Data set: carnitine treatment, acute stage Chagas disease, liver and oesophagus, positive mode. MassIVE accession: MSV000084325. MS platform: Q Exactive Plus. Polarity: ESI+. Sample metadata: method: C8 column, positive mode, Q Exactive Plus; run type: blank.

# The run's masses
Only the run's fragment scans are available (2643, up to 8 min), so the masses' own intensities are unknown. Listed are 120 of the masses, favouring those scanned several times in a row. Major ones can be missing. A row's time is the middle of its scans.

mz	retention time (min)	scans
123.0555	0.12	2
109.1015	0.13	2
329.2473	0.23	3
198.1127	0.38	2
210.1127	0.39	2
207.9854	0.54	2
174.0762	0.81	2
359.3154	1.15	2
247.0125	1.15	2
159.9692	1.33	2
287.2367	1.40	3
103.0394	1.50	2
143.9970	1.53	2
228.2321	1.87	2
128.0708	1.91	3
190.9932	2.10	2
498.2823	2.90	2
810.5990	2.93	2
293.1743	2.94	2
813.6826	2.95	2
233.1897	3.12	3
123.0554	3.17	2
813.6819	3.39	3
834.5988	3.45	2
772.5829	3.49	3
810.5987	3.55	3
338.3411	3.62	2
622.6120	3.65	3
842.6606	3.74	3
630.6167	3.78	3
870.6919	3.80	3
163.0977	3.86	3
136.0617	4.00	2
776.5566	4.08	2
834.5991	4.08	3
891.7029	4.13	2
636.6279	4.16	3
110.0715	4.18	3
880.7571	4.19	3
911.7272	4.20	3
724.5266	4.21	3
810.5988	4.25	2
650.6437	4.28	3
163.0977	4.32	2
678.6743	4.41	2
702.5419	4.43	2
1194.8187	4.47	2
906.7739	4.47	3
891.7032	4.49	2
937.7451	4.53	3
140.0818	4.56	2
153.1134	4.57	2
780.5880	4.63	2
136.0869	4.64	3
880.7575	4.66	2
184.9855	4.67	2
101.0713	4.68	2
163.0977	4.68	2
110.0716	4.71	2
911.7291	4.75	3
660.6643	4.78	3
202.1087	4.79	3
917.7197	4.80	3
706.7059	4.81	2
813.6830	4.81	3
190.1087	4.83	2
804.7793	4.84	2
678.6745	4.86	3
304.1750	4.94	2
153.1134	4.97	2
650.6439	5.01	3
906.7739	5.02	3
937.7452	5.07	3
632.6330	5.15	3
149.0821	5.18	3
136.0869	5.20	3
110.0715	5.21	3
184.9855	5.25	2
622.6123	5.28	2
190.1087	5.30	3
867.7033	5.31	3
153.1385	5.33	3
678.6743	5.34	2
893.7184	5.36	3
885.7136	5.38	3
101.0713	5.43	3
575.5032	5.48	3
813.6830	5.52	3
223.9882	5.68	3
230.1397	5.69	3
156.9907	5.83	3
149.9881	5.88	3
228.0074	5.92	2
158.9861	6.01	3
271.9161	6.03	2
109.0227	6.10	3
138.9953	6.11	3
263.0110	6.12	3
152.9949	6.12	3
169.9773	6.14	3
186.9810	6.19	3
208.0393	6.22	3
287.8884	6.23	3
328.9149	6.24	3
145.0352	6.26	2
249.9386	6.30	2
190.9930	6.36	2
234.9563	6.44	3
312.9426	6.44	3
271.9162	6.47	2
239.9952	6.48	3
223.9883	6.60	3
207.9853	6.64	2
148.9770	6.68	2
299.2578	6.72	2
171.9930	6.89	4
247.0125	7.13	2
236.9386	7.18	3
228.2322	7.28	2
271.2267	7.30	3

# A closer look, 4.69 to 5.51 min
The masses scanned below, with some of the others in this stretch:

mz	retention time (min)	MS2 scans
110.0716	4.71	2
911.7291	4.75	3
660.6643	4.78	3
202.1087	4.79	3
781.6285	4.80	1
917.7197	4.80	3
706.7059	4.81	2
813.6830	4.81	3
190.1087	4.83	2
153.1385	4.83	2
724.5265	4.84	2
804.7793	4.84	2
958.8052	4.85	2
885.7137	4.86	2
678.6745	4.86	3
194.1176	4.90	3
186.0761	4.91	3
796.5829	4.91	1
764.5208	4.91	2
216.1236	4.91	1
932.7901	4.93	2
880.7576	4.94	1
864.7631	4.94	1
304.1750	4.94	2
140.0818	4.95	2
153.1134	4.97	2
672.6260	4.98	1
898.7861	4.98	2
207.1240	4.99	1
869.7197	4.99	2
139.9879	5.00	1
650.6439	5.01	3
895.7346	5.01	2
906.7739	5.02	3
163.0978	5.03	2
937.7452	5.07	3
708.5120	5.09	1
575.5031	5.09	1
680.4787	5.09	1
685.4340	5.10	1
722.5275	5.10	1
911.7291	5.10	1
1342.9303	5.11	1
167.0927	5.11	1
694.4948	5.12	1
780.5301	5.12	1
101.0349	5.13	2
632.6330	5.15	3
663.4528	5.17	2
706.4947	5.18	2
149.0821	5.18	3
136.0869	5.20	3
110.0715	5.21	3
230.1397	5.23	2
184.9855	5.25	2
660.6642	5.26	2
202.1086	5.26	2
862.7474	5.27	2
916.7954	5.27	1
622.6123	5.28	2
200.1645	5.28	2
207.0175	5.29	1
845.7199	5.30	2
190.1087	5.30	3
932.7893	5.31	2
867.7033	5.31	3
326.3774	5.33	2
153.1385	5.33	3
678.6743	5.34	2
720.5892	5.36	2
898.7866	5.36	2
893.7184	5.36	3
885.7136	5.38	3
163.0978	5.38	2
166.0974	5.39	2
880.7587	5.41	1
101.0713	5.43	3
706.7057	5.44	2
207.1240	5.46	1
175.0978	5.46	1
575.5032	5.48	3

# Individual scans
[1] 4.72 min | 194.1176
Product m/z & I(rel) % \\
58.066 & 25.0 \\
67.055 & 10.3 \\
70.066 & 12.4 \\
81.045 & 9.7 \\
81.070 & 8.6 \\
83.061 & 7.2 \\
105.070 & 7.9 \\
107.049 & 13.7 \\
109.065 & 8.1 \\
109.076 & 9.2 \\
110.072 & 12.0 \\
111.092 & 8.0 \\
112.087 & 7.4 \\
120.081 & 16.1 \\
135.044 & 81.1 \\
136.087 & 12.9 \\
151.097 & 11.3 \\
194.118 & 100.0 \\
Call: Likely formula C11H15NO2 ([M+H]+, ion C11H16NO2+).
Peaks:
- 58.066 C3H8N+
- 67.055 C5H7+
- 70.066 C4H8N+
- 81.070 C6H9+
- 105.070 C8H9+ (loss of C3H7NO2)
- 107.049 C7H7O+ (loss of C4H9NO)
- 109.065 C7H9O+ (loss of C4H7NO)
- 120.081 C8H10N+ (loss of C3H6O2)
- 135.044 C8H7O2+ (loss of C3H9N)
- 194.118 C11H16NO2+ precursor

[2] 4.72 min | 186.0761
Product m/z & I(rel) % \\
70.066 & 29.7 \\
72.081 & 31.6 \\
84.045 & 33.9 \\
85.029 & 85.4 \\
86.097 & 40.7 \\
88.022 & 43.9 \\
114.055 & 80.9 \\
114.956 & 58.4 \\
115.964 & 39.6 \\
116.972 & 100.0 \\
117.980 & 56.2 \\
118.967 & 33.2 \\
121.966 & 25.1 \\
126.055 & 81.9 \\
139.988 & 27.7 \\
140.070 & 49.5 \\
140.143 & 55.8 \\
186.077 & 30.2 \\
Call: Ion formula C8H12NO4+; adduct and structure open. A better scan would help confirm this.

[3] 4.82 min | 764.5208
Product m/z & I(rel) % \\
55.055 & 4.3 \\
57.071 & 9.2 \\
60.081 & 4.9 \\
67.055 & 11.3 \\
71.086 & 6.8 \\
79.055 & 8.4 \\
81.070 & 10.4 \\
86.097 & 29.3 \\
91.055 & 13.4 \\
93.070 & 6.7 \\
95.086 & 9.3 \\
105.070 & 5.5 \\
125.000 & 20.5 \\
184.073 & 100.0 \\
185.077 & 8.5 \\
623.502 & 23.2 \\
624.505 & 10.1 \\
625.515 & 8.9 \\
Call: Best ion formula, uncertain: C43H75NO8P+. Likely class: Glycerophospholipids.
Peaks:
- 55.055 C4H7+
- 57.071 C4H9+
- 60.081 C3H10N+
- 67.055 C5H7+
- 71.086 C5H11+
- 79.055 C6H7+
- 81.070 C6H9+
- 86.097 C5H12N+
- 91.055 C7H7+
- 93.070 C7H9+
- 95.086 C7H11+
- 105.070 C8H9+
- 125.000 C2H6O4P+
- 184.073 C5H15NO4P+

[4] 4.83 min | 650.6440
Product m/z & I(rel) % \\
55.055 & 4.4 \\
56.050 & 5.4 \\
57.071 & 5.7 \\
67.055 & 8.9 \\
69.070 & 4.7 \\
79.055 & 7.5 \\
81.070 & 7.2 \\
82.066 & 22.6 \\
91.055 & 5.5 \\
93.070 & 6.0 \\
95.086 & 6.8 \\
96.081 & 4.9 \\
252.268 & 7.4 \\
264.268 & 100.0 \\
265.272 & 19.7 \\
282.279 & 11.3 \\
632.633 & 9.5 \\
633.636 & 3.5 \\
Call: Cer 18:1;O2/24:0, C42H83NO3, [M+H]+; ceramide by its class-specific fragments. Double-bond positions are not determined.
Peaks:
- 55.055 C4H7+
- 56.050 C3H6N+
- 57.071 C4H9+
- 67.055 C5H7+
- 69.070 C5H9+
- 79.055 C6H7+
- 81.070 C6H9+
- 82.066 C5H8N+
- 91.055 C7H7+
- 93.070 C7H9+
- 95.086 C7H11+
- 96.081 C6H10N+
- 252.268 C17H34N+
- 264.268 C18H34N+
- 282.279 C18H36NO+
- 632.633 C42H82NO2+ (loss of H2O)

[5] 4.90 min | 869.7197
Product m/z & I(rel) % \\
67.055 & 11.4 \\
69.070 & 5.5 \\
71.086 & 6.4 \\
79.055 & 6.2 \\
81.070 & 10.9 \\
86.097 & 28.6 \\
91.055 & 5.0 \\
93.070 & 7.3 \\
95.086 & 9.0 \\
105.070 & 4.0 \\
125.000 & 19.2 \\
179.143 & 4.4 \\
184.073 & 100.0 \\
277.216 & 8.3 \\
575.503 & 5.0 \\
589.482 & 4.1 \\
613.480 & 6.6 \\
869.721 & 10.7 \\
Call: Small ions: 95.086 C7H11+, 93.070 C7H9+, 86.097 C5H12N+, 81.070 C6H9+, 79.055 C6H7+, 71.086 C5H11+, 69.070 C5H9+, 67.055 C5H7+.

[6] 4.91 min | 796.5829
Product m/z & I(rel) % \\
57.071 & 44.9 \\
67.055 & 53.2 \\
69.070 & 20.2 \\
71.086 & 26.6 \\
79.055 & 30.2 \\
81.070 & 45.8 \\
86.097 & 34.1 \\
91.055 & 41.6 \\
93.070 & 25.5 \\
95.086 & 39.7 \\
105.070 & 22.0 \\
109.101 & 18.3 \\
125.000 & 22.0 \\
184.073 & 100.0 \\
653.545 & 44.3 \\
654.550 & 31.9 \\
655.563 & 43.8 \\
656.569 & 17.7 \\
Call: Best ion formula, uncertain: C45H83NO8P+. Likely class: Glycerophospholipids.
Peaks:
- 57.071 C4H9+
- 67.055 C5H7+
- 69.070 C5H9+
- 71.086 C5H11+
- 79.055 C6H7+
- 81.070 C6H9+
- 86.097 C5H12N+
- 91.055 C7H7+
- 93.070 C7H9+
- 95.086 C7H11+
- 105.070 C8H9+
- 109.101 C8H13+
- 125.000 C2H6O4P+
- 184.073 C5H15NO4P+

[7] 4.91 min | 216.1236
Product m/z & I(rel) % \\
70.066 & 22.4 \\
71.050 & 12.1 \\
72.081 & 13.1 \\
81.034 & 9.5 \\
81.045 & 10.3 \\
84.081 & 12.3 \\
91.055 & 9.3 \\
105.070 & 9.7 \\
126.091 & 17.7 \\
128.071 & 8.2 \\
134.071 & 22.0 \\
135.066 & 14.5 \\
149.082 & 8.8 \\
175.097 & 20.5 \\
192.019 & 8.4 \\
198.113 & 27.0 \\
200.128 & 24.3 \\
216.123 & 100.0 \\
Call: Best ion formula, uncertain: C10H18NO4+.
Peaks:
- 70.066 C4H8N+
- 71.050 C4H7O+
- 72.081 C4H10N+
- 81.034 C5H5O+
- 84.081 C5H10N+
- 91.055 C7H7+
- 105.070 C8H9+
- 126.091 C7H12NO+ (loss of C3H6O3)
- 128.071 C6H10NO2+ (loss of C4H8O2)
- 135.066 C5H11O4+ (loss of C5H7N)
- 149.082 C6H13O4+ (loss of C4H5N)
- 175.097 C8H15O4+ (loss of C2H3N)
- 198.113 C10H16NO3+ (loss of H2O)
- 216.123 C10H18NO4+ precursor

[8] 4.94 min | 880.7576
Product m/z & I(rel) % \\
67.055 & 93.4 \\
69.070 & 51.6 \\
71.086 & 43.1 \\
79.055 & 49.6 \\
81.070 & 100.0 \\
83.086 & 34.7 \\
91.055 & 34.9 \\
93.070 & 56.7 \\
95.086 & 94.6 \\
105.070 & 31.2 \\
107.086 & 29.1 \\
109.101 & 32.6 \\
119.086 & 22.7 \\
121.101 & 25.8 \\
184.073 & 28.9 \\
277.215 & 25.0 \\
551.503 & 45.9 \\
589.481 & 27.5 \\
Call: Small ions: 121.101 C9H13+, 119.086 C9H11+, 109.101 C8H13+, 107.086 C8H11+, 105.070 C8H9+, 95.086 C7H11+, 93.070 C7H9+, 91.055 C7H7+, 83.086 C6H11+, 81.070 C6H9+, 79.055 C6H7+, 71.086 C5H11+, 69.070 C5H9+, 67.055 C5H7+.

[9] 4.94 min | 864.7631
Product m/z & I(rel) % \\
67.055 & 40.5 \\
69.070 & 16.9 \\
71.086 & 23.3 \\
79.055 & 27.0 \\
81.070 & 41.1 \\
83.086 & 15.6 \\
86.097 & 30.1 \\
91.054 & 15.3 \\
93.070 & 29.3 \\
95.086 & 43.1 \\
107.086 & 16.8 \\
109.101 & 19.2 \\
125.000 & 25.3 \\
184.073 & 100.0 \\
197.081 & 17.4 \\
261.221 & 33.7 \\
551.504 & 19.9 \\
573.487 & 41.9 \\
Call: Small ions: 109.101 C8H13+, 107.086 C8H11+, 95.086 C7H11+, 93.070 C7H9+, 91.054 C7H7+, 86.097 C5H12N+, 83.086 C6H11+, 81.070 C6H9+, 79.055 C6H7+, 71.086 C5H11+, 69.070 C5H9+, 67.055 C5H7+.

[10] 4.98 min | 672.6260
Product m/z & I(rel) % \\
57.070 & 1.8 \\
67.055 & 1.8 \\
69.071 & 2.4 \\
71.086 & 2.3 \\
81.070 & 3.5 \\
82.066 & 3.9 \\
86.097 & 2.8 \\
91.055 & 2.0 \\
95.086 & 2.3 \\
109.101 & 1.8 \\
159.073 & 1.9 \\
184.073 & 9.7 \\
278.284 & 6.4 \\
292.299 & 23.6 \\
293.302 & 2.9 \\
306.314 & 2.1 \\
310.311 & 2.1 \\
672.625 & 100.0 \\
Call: Appears at about the same time as scan 4, and the two masses fit one molecule, C42H83NO3, as [M+H]+ there and [M+Na]+ here. Without that clue: Small ions: 109.101 C8H13+, 95.086 C7H11+, 91.055 C7H7+, 86.097 C5H12N+, 82.066 C5H8N+, 81.070 C6H9+, 71.086 C5H11+, 69.071 C5H9+, 67.055 C5H7+, 57.070 C4H9+.

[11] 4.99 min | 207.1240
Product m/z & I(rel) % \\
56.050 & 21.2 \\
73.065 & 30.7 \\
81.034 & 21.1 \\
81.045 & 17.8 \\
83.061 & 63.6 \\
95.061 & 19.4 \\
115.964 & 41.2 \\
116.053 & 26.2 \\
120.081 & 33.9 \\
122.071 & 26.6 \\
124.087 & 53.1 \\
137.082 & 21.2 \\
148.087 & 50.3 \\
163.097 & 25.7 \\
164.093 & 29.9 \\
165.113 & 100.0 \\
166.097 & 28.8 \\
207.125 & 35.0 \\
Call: Best ion formula, uncertain: C10H15N4O+.
Peaks:
- 56.050 C3H6N+
- 73.065 C4H9O+
- 81.034 C5H5O+
- 81.045 C4H5N2+
- 83.061 C4H7N2+
- 95.061 C5H7N2+
- 120.081 C8H10N+ (loss of C2H5N3O)
- 122.071 C6H8N3+ (loss of C4H7NO)
- 124.087 C6H10N3+ (loss of C4H5NO)
- 137.082 C6H9N4+ (loss of C4H6O)
- 148.087 C8H10N3+ (loss of C2H5NO)
- 163.097 C8H11N4+ (loss of C2H4O)
- 165.113 C8H13N4+ (loss of C2H2O)
- 166.097 C8H12N3O+ (loss of C2H3N)
- 207.125 C10H15N4O+ precursor

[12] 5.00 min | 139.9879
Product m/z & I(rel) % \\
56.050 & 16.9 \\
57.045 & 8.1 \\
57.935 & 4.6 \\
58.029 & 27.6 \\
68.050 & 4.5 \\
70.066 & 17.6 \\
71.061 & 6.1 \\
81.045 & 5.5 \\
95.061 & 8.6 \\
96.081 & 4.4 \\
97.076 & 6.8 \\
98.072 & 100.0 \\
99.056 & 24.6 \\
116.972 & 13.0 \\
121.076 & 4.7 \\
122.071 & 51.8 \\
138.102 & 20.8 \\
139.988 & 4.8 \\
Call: Not annotated.

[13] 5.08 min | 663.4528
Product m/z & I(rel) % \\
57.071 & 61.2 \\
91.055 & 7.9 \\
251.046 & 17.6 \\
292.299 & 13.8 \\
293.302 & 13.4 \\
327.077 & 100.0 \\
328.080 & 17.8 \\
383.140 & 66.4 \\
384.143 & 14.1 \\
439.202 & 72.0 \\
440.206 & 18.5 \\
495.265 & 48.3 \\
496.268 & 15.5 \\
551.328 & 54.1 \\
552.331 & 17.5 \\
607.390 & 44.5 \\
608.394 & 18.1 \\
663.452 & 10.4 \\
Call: Ion formula C42H64O4P+; adduct and structure open.

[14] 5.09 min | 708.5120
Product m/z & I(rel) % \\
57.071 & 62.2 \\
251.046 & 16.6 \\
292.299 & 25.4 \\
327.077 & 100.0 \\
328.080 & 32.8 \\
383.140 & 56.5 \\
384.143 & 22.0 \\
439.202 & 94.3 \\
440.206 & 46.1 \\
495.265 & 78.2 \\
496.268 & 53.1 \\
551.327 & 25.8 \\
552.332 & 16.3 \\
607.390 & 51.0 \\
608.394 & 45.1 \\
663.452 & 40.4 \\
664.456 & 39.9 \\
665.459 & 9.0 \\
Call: Small ions: 57.071 C4H9+.

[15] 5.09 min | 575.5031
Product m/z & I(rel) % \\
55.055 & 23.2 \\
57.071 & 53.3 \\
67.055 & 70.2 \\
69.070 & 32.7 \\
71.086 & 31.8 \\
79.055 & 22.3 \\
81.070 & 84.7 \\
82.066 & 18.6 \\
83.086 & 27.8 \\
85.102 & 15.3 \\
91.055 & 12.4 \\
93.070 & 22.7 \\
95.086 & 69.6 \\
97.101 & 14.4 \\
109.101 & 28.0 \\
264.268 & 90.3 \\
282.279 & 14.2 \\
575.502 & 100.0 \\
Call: Best ion formula, uncertain: C37H67O4+. The call may need more than this one scan.
Peaks:
- 55.055 C4H7+
- 57.071 C4H9+
- 67.055 C5H7+
- 69.070 C5H9+
- 71.086 C5H11+
- 79.055 C6H7+
- 81.070 C6H9+
- 83.086 C6H11+
- 85.102 C6H13+
- 91.055 C7H7+
- 93.070 C7H9+
- 95.086 C7H11+
- 97.101 C7H13+
- 109.101 C8H13+
- 575.502 C37H67O4+ precursor

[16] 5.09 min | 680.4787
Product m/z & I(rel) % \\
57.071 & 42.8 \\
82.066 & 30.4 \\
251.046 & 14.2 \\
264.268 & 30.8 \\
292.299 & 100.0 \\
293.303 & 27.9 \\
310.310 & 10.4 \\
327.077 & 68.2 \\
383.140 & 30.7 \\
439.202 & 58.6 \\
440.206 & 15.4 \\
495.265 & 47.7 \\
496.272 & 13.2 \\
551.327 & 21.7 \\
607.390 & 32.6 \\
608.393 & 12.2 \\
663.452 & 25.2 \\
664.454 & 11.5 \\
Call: Best ion formula, uncertain: C42H67NO4P+.

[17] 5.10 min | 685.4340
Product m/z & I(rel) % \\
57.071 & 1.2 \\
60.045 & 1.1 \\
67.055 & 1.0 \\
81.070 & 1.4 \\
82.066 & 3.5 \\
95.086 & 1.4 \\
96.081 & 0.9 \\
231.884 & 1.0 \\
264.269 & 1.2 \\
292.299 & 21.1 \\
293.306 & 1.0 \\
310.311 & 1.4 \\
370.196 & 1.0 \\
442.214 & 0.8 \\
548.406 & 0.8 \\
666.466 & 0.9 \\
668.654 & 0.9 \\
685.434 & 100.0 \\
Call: Best ion formula, uncertain: C42H63NaO4P+. This ion alone may not settle the call.

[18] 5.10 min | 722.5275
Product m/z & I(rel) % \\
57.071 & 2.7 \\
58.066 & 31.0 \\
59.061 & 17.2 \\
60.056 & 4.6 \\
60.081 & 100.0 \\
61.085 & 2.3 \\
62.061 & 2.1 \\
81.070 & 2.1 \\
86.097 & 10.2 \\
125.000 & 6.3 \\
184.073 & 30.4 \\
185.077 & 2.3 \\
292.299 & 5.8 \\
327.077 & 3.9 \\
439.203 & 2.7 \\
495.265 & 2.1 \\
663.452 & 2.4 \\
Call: Small ions: 86.097 C5H12N+, 60.081 C3H10N+, 59.061 C2H7N2+, 58.066 C3H8N+.

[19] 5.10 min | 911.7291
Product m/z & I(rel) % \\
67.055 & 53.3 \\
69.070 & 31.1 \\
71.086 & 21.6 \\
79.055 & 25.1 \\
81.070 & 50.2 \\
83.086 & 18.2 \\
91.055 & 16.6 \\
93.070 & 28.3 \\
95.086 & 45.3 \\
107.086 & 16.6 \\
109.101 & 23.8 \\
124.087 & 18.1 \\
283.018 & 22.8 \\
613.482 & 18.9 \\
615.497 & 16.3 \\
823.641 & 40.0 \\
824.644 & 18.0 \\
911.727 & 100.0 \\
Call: Small ions: 124.087 C6H10N3+, 109.101 C8H13+, 107.086 C8H11+, 95.086 C7H11+, 93.070 C7H9+, 91.055 C7H7+, 83.086 C6H11+, 81.070 C6H9+, 79.055 C6H7+, 71.086 C5H11+, 69.070 C5H9+, 67.055 C5H7+.

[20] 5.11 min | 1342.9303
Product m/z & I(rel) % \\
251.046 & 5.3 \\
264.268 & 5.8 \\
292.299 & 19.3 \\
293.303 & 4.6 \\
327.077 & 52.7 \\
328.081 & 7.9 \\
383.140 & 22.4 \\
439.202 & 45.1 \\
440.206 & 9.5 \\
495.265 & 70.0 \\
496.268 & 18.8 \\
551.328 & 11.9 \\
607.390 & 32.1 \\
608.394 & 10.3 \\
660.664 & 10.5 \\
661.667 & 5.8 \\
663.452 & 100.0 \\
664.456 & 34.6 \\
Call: Ion formula C84H130NO8P2+; adduct and structure open. This ion alone may not settle the call.

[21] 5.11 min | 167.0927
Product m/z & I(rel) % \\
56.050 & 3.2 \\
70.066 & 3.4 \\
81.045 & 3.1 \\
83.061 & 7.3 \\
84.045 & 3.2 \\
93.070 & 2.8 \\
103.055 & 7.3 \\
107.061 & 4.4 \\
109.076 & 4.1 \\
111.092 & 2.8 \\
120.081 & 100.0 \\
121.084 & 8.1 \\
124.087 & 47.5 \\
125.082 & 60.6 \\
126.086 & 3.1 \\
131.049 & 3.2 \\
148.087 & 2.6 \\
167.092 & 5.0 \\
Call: Ion formula C7H11N4O+; adduct and structure open.
Peaks:
- 83.061 C4H7N2+ (loss of C3H4N2O)
- 107.061 C6H7N2+ (loss of CH4N2O)
- 109.076 C6H9N2+ (loss of CH2N2O)
- 124.087 C6H10N3+ (loss of HNCO)
- 125.082 C5H9N4+ (loss of C2H2O)
- 167.092 C7H11N4O+ precursor

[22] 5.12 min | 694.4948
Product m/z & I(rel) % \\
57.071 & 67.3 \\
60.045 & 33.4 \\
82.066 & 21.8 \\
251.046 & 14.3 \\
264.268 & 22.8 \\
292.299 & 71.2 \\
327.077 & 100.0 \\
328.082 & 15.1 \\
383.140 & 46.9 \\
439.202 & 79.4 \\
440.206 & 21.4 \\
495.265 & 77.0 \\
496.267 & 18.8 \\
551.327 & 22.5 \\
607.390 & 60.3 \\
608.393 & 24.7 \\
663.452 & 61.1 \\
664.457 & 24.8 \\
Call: Small ions: 82.066 C5H8N+, 60.045 C2H6NO+, 57.071 C4H9+.

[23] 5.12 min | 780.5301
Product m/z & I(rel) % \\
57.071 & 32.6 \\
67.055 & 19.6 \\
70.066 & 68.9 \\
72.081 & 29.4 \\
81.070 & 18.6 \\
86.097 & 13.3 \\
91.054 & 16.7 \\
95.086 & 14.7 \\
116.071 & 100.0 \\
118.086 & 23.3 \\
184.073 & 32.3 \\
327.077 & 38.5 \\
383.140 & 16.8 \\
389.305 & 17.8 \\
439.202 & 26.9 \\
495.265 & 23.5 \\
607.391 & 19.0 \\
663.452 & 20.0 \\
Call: Small ions: 118.086 C5H12NO2+, 116.071 C5H10NO2+, 95.086 C7H11+, 91.054 C7H7+, 86.097 C5H12N+, 81.070 C6H9+, 72.081 C4H10N+, 70.066 C4H8N+, 67.055 C5H7+, 57.071 C4H9+.

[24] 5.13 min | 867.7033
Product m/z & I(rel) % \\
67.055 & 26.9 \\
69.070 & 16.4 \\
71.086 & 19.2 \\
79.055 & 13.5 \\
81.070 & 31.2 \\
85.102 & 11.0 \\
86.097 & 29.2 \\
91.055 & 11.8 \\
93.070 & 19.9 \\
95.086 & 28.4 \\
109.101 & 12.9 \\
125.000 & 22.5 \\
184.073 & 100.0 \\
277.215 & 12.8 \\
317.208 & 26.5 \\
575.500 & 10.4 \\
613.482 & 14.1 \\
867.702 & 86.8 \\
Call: Small ions: 109.101 C8H13+, 95.086 C7H11+, 93.070 C7H9+, 91.055 C7H7+, 86.097 C5H12N+, 85.102 C6H13+, 81.070 C6H9+, 79.055 C6H7+, 71.086 C5H11+, 69.070 C5H9+, 67.055 C5H7+.

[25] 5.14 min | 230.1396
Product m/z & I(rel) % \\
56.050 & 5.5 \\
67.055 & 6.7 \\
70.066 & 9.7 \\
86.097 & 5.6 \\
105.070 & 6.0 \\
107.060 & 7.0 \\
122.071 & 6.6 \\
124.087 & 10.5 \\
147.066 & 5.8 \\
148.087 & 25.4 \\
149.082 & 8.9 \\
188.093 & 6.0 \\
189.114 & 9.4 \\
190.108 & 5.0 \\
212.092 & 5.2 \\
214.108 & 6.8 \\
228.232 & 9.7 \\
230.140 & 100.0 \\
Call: Best ion formula, uncertain: C12H16N5+. A better scan would help confirm this.
Peaks:
- 56.050 C3H6N+
- 67.055 C5H7+
- 70.066 C4H8N+
- 86.097 C5H12N+
- 105.070 C8H9+
- 107.060 C6H7N2+
- 122.071 C6H8N3+
- 124.087 C6H10N3+
- 147.066 C7H7N4+ (loss of C5H9N)
- 148.087 C8H10N3+ (loss of C4H6N2)
- 149.082 C7H9N4+ (loss of C5H7N)
- 188.093 C9H10N5+ (loss of C3H6)
- 189.114 C10H13N4+ (loss of C2H3N)
- 190.108 C9H12N5+ (loss of C3H4)
- 230.140 C12H16N5+ precursor

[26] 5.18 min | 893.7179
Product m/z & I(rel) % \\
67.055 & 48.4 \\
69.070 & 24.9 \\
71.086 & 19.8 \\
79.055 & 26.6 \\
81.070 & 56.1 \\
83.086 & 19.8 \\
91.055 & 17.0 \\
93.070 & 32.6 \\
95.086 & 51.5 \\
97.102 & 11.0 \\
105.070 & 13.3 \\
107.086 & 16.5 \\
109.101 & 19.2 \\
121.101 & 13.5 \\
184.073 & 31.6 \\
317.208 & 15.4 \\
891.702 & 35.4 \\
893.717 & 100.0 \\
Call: Small ions: 121.101 C9H13+, 109.101 C8H13+, 107.086 C8H11+, 105.070 C8H9+, 97.102 C7H13+, 95.086 C7H11+, 93.070 C7H9+, 91.055 C7H7+, 83.086 C6H11+, 81.070 C6H9+, 79.055 C6H7+, 71.086 C5H11+, 69.070 C5H9+, 67.055 C5H7+.

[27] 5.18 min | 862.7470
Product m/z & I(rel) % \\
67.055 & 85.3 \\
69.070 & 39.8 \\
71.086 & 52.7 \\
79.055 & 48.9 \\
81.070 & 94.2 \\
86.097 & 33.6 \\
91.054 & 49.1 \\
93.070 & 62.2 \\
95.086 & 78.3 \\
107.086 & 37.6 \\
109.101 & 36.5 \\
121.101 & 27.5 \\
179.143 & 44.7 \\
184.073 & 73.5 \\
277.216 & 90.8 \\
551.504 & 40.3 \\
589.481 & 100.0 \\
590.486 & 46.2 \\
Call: Small ions: 121.101 C9H13+, 109.101 C8H13+, 107.086 C8H11+, 95.086 C7H11+, 93.070 C7H9+, 91.054 C7H7+, 86.097 C5H12N+, 81.070 C6H9+, 79.055 C6H7+, 71.086 C5H11+, 69.070 C5H9+, 67.055 C5H7+.

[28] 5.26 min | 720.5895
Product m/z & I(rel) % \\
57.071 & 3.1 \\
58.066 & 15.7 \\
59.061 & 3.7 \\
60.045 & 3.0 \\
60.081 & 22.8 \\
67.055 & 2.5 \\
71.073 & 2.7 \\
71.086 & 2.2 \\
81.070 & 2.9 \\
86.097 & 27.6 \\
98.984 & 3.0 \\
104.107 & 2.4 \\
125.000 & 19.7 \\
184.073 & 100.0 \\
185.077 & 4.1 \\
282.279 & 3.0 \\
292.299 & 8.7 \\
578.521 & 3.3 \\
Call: [M+H]+ of PC O-32:0, C40H82NO7P (rule-based lipid annotation).
Peaks:
- 58.066 C3H8N+
- 60.081 C3H10N+
- 86.097 C5H12N+
- 125.000 C2H6O4P+
- 184.073 C5H15NO4P+

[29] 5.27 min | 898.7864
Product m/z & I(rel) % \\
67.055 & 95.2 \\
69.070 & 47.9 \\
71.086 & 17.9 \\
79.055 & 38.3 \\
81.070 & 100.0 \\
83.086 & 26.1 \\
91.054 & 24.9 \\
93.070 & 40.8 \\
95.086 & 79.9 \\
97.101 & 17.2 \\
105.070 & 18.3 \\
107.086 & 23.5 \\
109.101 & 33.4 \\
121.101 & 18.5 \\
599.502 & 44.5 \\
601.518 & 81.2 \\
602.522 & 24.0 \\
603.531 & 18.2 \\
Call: triacylglycerol; TG 54:5; C57H100O6; [M+NH4]+. Sum composition; the individual chains are not resolved.
Peaks:
- 67.055 C5H7+
- 69.070 C5H9+
- 71.086 C5H11+
- 79.055 C6H7+
- 81.070 C6H9+
- 83.086 C6H11+
- 91.054 C7H7+
- 93.070 C7H9+
- 95.086 C7H11+
- 97.101 C7H13+
- 105.070 C8H9+
- 107.086 C8H11+
- 109.101 C8H13+
- 121.101 C9H13+
- 601.518 C39H69O4+

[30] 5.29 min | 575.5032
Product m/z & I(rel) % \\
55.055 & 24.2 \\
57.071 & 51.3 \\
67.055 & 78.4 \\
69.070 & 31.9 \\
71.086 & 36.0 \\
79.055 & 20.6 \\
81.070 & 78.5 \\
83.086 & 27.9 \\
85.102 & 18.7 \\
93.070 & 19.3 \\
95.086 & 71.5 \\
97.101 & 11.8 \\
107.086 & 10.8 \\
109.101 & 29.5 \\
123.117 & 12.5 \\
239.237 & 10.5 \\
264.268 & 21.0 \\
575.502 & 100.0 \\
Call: Ion formula C37H67O4+; adduct and structure open. Likely class: Glycerolipids.
Peaks:
- 55.055 C4H7+
- 57.071 C4H9+
- 67.055 C5H7+
- 69.070 C5H9+
- 71.086 C5H11+
- 79.055 C6H7+
- 81.070 C6H9+
- 83.086 C6H11+
- 85.102 C6H13+
- 93.070 C7H9+
- 95.086 C7H11+
- 97.101 C7H13+
- 107.086 C8H11+
- 109.101 C8H13+
- 123.117 C9H15+
- 239.237 C16H31O+
- 575.502 C37H67O4+ precursor

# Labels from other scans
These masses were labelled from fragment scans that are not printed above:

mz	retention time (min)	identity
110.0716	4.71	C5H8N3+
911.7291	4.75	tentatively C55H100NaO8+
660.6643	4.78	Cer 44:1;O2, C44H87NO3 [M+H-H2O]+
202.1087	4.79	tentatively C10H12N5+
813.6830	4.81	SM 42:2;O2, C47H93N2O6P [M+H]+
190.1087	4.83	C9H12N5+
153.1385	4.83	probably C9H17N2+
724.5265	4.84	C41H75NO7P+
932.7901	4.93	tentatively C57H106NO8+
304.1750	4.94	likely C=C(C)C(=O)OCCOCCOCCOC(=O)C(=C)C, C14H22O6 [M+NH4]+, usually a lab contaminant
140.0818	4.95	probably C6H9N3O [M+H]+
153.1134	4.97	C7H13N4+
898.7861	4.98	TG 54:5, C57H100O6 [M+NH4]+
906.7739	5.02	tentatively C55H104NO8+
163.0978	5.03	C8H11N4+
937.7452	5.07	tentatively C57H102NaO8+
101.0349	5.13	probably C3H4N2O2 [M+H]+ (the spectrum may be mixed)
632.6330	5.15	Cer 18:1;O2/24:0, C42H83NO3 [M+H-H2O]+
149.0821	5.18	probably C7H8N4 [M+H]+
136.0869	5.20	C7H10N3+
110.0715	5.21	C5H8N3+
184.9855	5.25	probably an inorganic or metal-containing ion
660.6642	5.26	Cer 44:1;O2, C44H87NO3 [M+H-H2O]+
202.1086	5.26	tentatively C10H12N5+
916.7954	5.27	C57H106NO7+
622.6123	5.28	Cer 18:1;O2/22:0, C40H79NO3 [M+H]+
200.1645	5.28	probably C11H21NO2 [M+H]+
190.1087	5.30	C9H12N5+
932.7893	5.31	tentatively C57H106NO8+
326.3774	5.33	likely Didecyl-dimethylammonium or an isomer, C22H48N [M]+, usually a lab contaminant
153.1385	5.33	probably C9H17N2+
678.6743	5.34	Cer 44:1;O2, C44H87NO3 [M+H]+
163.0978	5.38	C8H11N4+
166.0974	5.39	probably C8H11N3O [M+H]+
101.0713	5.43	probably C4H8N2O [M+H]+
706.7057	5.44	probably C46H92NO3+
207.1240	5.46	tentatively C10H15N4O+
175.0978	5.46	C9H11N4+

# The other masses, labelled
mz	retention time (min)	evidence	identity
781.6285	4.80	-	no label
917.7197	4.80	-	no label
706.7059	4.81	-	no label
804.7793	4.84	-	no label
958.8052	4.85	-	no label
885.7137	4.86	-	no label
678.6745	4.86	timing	probably [M+H]+ of the molecule that gives 660.6643 (Cer 44:1;O2)
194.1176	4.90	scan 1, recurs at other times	probably C11H15NO2 [M+H]+ (perhaps background, or a peak's tail)
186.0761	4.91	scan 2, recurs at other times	probably C8H12NO4+ (perhaps background, or a peak's tail)
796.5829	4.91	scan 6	tentatively C45H83NO8P+
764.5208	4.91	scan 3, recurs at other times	tentatively C43H75NO8P+ (perhaps background, or a peak's tail)
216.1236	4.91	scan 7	tentatively C10H18NO4+
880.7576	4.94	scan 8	no label
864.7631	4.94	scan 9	no label
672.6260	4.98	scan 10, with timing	probably [M+Na]+ of the molecule that gives 650.6439 (Cer 18:1;O2/24:0)
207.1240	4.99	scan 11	tentatively C10H15N4O+
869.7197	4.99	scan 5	no label
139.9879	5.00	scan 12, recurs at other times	no label (perhaps background, or a peak's tail)
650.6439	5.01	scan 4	Cer 18:1;O2/24:0, C42H83NO3 [M+H]+
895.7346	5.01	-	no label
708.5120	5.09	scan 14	no label
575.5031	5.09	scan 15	tentatively C37H67O4+
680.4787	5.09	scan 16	tentatively C42H67NO4P+
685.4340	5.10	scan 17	tentatively C42H63NaO4P+
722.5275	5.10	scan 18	no label
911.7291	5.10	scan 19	no label
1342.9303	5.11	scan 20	probably C84H130NO8P2+
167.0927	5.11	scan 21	C7H11N4O+
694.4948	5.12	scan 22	no label
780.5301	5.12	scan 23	no label
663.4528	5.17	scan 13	probably C42H64O4P+
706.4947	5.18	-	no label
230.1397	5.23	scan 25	tentatively C12H16N5+
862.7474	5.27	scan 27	no label
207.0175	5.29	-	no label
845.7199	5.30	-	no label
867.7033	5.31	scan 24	no label
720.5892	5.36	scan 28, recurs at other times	PC O-32:0, C40H82NO7P [M+H]+ (perhaps background, or a peak's tail)
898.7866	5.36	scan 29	TG 54:5, C57H100O6 [M+NH4]+
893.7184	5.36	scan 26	no label
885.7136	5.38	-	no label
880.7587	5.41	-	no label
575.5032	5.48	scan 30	C37H67O4+

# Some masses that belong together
- At 4.78 min, 2 masses probably come from one molecule, Cer 44:1;O2 (C44H87NO3): 660.6643 [M+H-H2O]+ and 678.6745 [M+H]+.
- At 5.01 min, 2 masses probably come from one molecule, Cer 18:1;O2/24:0 (C42H83NO3): 650.6439 [M+H]+ and 672.6260 [M+Na]+.